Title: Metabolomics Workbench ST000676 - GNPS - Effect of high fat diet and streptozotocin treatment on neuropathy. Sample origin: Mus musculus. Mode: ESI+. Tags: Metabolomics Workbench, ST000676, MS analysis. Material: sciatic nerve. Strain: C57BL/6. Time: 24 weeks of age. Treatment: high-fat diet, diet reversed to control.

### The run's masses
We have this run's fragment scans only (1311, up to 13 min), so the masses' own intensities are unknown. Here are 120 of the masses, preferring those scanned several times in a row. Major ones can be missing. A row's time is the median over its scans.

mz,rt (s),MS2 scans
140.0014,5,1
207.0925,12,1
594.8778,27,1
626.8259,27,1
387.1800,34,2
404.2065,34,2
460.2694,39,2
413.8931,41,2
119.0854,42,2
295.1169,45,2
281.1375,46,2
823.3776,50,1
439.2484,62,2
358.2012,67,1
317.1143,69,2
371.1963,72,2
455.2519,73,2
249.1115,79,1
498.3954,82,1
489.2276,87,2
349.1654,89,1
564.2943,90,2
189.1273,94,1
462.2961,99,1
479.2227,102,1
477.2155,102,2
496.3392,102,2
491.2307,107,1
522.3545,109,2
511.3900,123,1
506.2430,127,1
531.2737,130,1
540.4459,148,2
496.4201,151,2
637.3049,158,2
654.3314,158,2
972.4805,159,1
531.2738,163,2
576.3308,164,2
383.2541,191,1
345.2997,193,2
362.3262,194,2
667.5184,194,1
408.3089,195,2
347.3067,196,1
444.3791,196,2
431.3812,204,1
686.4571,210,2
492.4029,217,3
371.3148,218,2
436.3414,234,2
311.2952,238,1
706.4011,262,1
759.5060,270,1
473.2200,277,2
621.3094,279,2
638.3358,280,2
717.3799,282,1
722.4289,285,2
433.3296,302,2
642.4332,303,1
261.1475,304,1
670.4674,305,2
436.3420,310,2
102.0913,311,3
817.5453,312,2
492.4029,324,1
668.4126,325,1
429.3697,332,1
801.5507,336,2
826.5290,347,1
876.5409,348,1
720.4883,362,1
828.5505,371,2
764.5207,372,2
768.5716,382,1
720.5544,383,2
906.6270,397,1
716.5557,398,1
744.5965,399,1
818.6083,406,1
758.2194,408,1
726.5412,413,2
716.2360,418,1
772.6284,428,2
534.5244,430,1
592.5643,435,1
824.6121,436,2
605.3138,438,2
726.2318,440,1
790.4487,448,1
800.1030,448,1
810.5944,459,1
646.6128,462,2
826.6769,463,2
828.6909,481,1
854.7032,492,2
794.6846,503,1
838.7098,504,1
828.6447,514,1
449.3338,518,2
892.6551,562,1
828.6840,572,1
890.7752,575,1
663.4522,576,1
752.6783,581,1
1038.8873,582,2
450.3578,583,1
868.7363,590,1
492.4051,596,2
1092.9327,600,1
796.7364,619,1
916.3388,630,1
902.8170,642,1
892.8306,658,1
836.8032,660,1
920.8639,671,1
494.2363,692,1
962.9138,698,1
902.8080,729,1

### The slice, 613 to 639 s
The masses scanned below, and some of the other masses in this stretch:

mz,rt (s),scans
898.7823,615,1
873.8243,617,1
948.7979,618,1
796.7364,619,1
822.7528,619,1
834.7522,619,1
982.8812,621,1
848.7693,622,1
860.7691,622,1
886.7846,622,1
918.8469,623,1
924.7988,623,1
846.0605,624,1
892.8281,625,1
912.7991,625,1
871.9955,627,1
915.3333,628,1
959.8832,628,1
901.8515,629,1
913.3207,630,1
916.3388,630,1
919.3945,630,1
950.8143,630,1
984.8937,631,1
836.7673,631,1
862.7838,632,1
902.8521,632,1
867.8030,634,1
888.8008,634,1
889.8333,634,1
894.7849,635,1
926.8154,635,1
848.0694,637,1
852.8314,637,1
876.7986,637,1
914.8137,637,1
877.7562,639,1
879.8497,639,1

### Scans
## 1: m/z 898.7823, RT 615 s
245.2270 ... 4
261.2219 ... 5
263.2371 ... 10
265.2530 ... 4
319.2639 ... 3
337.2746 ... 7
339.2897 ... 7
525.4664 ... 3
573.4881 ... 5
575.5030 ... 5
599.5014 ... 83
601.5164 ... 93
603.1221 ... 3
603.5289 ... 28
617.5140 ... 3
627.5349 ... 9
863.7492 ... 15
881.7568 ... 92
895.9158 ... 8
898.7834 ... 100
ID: triacylglycerol; TG 54:5; C57H100O6; [M+NH4]+. Sum composition; the individual chains are not resolved.
Peak formulas, by exact mass: 245.2270 = C18H29+; 261.2219 = C18H29O+; 263.2371 = C18H31O+; 265.2530 = C18H33O+; 337.2746 = C21H37O3+; 339.2897 = C21H39O3+; 573.4881 = C37H65O4+; 575.5030 = C37H67O4+; 599.5014 = C39H67O4+; 601.5164 = C39H69O4+; 627.5349 = C41H71O4+; 863.7492 = C57H99O5+; 881.7568 = C57H101O6+; 898.7834 = C57H104NO6+ (precursor)

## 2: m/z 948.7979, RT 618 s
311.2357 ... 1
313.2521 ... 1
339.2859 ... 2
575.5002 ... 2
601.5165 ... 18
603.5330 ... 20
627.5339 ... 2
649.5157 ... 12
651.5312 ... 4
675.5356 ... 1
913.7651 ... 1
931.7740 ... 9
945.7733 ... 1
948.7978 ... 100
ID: Lipid: TG 58:8 (C61H102O6, [M+NH4]+).
Peak formulas, by exact mass: 311.2357 = C22H31O+; 313.2521 = C22H33O+; 575.5002 = C37H67O4+; 601.5165 = C39H69O4+; 603.5330 = C39H71O4+; 627.5339 = C41H71O4+; 649.5157 = C43H69O4+; 651.5312 = C43H71O4+; 675.5356 = C45H71O4+; 931.7740 = C61H103O6+; 948.7978 = C61H106NO6+ (precursor)

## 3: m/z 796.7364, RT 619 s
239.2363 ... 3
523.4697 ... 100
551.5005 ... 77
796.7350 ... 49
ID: triacylglycerol; TG 46:0; C49H94O6; [M+NH4]+.
Peak formulas, by exact mass: 523.4697 = C33H63O4+; 551.5005 = C35H67O4+; 796.7350 = C49H98NO6+ (precursor)

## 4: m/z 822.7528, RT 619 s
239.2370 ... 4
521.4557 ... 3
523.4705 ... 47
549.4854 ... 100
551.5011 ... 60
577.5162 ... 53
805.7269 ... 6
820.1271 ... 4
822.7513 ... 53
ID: [M+NH4]+ of TG 48:1, C51H96O6 (rule-based lipid annotation).
Peak formulas, by exact mass: 239.2370 = C16H31O+; 523.4705 = C33H63O4+; 549.4854 = C35H65O4+; 551.5011 = C35H67O4+; 577.5162 = C37H69O4+; 805.7269 = C51H97O6+; 822.7513 = C51H100NO6+ (precursor)

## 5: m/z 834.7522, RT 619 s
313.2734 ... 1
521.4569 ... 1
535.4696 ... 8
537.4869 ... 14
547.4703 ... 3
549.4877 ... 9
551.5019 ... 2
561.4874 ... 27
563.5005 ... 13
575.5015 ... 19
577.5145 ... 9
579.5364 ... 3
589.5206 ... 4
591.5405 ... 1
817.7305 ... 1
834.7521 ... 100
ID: [M+NH4]+ of TG 49:2, C52H96O6 (rule-based lipid annotation).
Peak formulas, by exact mass: 535.4696 = C34H63O4+; 537.4869 = C34H65O4+; 547.4703 = C35H63O4+; 549.4877 = C35H65O4+; 551.5019 = C35H67O4+; 561.4874 = C36H65O4+; 563.5005 = C36H67O4+; 575.5015 = C37H67O4+; 579.5364 = C37H71O4+; 589.5206 = C38H69O4+; 817.7305 = C52H97O6+; 834.7521 = C52H100NO6+ (precursor)

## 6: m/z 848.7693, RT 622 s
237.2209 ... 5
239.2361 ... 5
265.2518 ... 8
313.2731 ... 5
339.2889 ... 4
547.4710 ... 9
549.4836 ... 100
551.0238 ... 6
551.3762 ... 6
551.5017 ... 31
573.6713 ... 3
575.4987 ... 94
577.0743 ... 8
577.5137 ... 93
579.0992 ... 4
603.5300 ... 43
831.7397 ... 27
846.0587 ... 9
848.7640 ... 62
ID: triacylglycerol; TG 50:2; C53H98O6; [M+NH4]+.
Peak formulas, by exact mass: 237.2209 = C16H29O+; 239.2361 = C16H31O+; 265.2518 = C18H33O+; 313.2731 = C19H37O3+; 547.4710 = C35H63O4+; 551.5017 = C35H67O4+; 831.7397 = C53H99O6+; 848.7640 = C53H102NO6+ (precursor)

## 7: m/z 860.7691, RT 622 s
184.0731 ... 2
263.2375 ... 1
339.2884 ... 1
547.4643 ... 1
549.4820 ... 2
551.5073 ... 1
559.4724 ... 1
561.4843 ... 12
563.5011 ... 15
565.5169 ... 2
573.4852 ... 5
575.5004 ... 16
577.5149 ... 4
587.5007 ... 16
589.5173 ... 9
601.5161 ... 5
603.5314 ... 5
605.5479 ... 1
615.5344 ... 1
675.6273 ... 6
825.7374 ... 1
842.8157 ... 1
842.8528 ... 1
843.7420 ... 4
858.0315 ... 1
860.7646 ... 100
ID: [M+NH4]+ of TG 51:3, C54H98O6 (rule-based lipid annotation).
Peak formulas, by exact mass: 339.2884 = C21H39O3+; 559.4724 = C36H63O4+; 561.4843 = C36H65O4+; 563.5011 = C36H67O4+; 565.5169 = C36H69O4+; 573.4852 = C37H65O4+; 575.5004 = C37H67O4+; 587.5007 = C38H67O4+; 589.5173 = C38H69O4+; 601.5161 = C39H69O4+; 603.5314 = C39H71O4+; 605.5479 = C39H73O4+; 615.5344 = C40H71O4+; 675.6273 = C44H83O4+; 843.7420 = C54H99O6+; 860.7646 = C54H102NO6+ (precursor)

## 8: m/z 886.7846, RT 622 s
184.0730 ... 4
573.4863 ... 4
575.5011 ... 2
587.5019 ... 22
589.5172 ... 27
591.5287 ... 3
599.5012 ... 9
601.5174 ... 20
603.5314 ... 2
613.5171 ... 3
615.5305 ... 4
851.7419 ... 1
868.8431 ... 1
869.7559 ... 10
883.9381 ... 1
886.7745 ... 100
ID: Level 3: TG 53:4 | C56H100O6 | [M+NH4]+.
Peak formulas, by exact mass: 573.4863 = C37H65O4+; 575.5011 = C37H67O4+; 587.5019 = C38H67O4+; 589.5172 = C38H69O4+; 599.5012 = C39H67O4+; 601.5174 = C39H69O4+; 603.5314 = C39H71O4+; 613.5171 = C40H69O4+; 869.7559 = C56H101O6+

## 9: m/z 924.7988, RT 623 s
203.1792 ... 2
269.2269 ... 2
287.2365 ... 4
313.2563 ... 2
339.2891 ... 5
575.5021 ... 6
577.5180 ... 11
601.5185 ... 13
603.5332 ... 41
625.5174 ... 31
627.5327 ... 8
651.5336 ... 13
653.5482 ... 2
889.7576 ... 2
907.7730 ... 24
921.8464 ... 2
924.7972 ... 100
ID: Level 3: TG 56:6 | C59H102O6 | [M+NH4]+.
Peak formulas, by exact mass: 269.2269 = C20H29+; 287.2365 = C20H31O+; 339.2891 = C21H39O3+; 575.5021 = C37H67O4+; 577.5180 = C37H69O4+; 601.5185 = C39H69O4+; 603.5332 = C39H71O4+; 625.5174 = C41H69O4+; 627.5327 = C41H71O4+; 651.5336 = C43H71O4+; 653.5482 = C43H73O4+; 907.7730 = C59H103O6+; 924.7972 = C59H106NO6+ (precursor)

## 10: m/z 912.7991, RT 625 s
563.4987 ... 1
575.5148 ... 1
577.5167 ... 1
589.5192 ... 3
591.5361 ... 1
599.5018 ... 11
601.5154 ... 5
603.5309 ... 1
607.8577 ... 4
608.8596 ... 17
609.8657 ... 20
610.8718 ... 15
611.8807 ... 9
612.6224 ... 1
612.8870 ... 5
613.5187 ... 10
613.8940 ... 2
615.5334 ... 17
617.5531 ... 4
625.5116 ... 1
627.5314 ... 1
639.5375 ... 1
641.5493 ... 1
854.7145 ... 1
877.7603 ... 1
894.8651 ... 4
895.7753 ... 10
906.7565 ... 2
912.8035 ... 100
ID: [M+NH4]+ of TG 55:5, C58H102O6 (rule-based lipid annotation).
Peak formulas, by exact mass: 577.5167 = C37H69O4+; 589.5192 = C38H69O4+; 591.5361 = C38H71O4+; 599.5018 = C39H67O4+; 601.5154 = C39H69O4+; 603.5309 = C39H71O4+; 613.5187 = C40H69O4+; 615.5334 = C40H71O4+; 617.5531 = C40H73O4+; 627.5314 = C41H71O4+; 639.5375 = C42H71O4+; 641.5493 = C42H73O4+; 895.7753 = C58H103O6+; 912.8035 = C58H106NO6+ (precursor)

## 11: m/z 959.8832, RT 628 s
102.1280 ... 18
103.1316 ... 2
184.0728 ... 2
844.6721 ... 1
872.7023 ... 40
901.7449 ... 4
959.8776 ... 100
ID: Ion formula probably C61H116NO6+. What was isolated is the M+1 isotope of that ion.

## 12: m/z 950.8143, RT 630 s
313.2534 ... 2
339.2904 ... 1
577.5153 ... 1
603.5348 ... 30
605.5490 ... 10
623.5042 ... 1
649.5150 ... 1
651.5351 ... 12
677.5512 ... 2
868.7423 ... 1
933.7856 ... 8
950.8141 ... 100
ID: Lipid: TG 58:7 (C61H104O6, [M+NH4]+).
Peak formulas, by exact mass: 313.2534 = C22H33O+; 339.2904 = C21H39O3+; 577.5153 = C37H69O4+; 603.5348 = C39H71O4+; 605.5490 = C39H73O4+; 623.5042 = C41H67O4+; 649.5150 = C43H69O4+; 651.5351 = C43H71O4+; 677.5512 = C45H73O4+; 933.7856 = C61H105O6+; 950.8141 = C61H108NO6+ (precursor)

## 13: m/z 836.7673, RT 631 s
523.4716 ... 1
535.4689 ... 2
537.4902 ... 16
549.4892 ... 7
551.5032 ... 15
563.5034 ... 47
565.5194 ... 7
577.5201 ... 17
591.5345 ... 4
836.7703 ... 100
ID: Level 3: TG 49:1 | C52H98O6 | [M+NH4]+.
Peak formulas, by exact mass: 537.4902 = C34H65O4+; 549.4892 = C35H65O4+; 551.5032 = C35H67O4+; 563.5034 = C36H67O4+; 565.5194 = C36H69O4+; 577.5201 = C37H69O4+; 591.5345 = C38H71O4+; 836.7703 = C52H102NO6+ (precursor)

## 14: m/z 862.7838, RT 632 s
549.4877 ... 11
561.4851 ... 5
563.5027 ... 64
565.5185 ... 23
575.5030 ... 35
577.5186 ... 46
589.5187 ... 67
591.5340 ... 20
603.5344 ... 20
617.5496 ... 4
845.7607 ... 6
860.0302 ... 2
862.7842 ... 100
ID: Lipid: TG 51:2 (C54H100O6, [M+NH4]+).
Peak formulas, by exact mass: 549.4877 = C35H65O4+; 561.4851 = C36H65O4+; 563.5027 = C36H67O4+; 565.5185 = C36H69O4+; 575.5030 = C37H67O4+; 577.5186 = C37H69O4+; 589.5187 = C38H69O4+; 591.5340 = C38H71O4+; 603.5344 = C39H71O4+; 617.5496 = C40H73O4+; 845.7607 = C54H101O6+; 862.7842 = C54H104NO6+ (precursor)

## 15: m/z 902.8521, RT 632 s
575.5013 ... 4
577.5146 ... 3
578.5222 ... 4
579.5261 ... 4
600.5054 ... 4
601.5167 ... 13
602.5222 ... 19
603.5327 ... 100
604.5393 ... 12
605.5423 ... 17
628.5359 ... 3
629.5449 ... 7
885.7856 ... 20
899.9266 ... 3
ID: Ion formula probably C58H112NO5+.
Peak formulas, by exact mass: 575.5013 = C37H67O4+; 603.5327 = C39H71O4+; 604.5393 = C39H72O4+•

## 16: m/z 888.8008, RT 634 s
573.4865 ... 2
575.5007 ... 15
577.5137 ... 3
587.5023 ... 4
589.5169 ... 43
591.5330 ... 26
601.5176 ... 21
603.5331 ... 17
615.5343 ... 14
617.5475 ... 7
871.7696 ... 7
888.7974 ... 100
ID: Level 3: TG 53:3 | C56H102O6 | [M+NH4]+.
Peak formulas, by exact mass: 573.4865 = C37H65O4+; 575.5007 = C37H67O4+; 587.5023 = C38H67O4+; 589.5169 = C38H69O4+; 591.5330 = C38H71O4+; 601.5176 = C39H69O4+; 603.5331 = C39H71O4+; 615.5343 = C40H71O4+; 617.5475 = C40H73O4+; 871.7696 = C56H103O6+; 888.7974 = C56H106NO6+ (precursor)

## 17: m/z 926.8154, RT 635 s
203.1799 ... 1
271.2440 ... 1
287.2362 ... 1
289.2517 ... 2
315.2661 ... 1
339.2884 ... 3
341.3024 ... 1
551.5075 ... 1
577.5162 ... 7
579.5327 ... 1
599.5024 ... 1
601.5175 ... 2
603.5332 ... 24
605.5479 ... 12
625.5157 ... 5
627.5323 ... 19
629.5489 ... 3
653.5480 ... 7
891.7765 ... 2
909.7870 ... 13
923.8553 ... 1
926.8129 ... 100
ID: Lipid: TG 56:5 (C59H104O6, [M+NH4]+). Sum composition; the individual chains are not resolved.
Peak formulas, by exact mass: 287.2362 = C20H31O+; 289.2517 = C20H33O+; 339.2884 = C21H39O3+; 577.5162 = C37H69O4+; 579.5327 = C37H71O4+; 599.5024 = C39H67O4+; 601.5175 = C39H69O4+; 603.5332 = C39H71O4+; 605.5479 = C39H73O4+; 625.5157 = C41H69O4+; 627.5323 = C41H71O4+; 629.5489 = C41H73O4+; 653.5480 = C43H73O4+; 891.7765 = C59H103O5+; 909.7870 = C59H105O6+; 926.8129 = C59H108NO6+ (precursor)

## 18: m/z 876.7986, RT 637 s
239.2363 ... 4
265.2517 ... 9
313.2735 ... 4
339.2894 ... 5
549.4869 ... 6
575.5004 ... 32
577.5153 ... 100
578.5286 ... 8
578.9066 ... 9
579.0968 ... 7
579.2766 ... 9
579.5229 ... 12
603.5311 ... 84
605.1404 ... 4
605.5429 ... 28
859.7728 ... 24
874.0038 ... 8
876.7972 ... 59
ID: [M+NH4]+ of TG 52:2, C55H102O6 (rule-based lipid annotation).
Peak formulas, by exact mass: 265.2517 = C18H33O+; 339.2894 = C21H39O3+; 549.4869 = C35H65O4+; 575.5004 = C37H67O4+; 603.5311 = C39H71O4+; 859.7728 = C55H103O6+; 876.7972 = C55H106NO6+ (precursor)

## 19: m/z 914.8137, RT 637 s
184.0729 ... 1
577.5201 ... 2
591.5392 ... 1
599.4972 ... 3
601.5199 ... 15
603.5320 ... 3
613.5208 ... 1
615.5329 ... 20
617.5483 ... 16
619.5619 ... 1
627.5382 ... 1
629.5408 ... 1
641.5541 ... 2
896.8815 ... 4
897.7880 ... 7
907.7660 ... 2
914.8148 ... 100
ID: Level 3: TG 55:4 | C58H104O6 | [M+NH4]+.
Peak formulas, by exact mass: 577.5201 = C37H69O4+; 601.5199 = C39H69O4+; 603.5320 = C39H71O4+; 615.5329 = C40H71O4+; 617.5483 = C40H73O4+; 627.5382 = C41H71O4+; 641.5541 = C42H73O4+; 897.7880 = C58H105O6+; 914.8148 = C58H108NO6+ (precursor)

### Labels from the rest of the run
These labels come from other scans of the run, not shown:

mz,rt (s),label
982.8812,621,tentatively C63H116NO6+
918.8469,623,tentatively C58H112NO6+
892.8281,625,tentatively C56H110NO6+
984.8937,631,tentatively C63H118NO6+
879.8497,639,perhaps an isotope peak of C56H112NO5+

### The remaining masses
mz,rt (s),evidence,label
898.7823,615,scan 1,"TG 54:5, C57H100O6 [M+NH4]+"
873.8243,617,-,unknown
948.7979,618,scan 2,"TG 58:8, C61H102O6 [M+NH4]+"
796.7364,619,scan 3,"TG 46:0, C49H94O6 [M+NH4]+"
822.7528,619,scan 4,"TG 48:1, C51H96O6 [M+NH4]+"
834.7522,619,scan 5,"TG 49:2, C52H96O6 [M+NH4]+"
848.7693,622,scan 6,"TG 50:2, C53H98O6 [M+NH4]+"
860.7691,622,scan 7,"TG 51:3, C54H98O6 [M+NH4]+"
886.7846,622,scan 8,"TG 53:4, C56H100O6 [M+NH4]+"
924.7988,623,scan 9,"TG 56:6, C59H102O6 [M+NH4]+"
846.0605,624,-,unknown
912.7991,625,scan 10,"TG 55:5, C58H102O6 [M+NH4]+"
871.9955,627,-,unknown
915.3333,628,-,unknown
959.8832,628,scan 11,perhaps an isotope peak of C61H116NO6+
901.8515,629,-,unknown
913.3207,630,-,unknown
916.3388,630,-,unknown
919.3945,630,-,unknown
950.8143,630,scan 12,"TG 58:7, C61H104O6 [M+NH4]+"
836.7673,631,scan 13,"TG 49:1, C52H98O6 [M+NH4]+"
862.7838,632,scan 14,"TG 51:2, C54H100O6 [M+NH4]+"
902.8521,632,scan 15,tentatively C58H112NO5+
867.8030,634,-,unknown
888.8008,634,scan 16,"TG 53:3, C56H102O6 [M+NH4]+"
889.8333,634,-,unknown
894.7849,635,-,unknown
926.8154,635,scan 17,"TG 56:5, C59H104O6 [M+NH4]+"
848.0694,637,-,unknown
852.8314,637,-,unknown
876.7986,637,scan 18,"TG 52:2, C55H102O6 [M+NH4]+"
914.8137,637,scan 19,"TG 55:4, C58H104O6 [M+NH4]+"
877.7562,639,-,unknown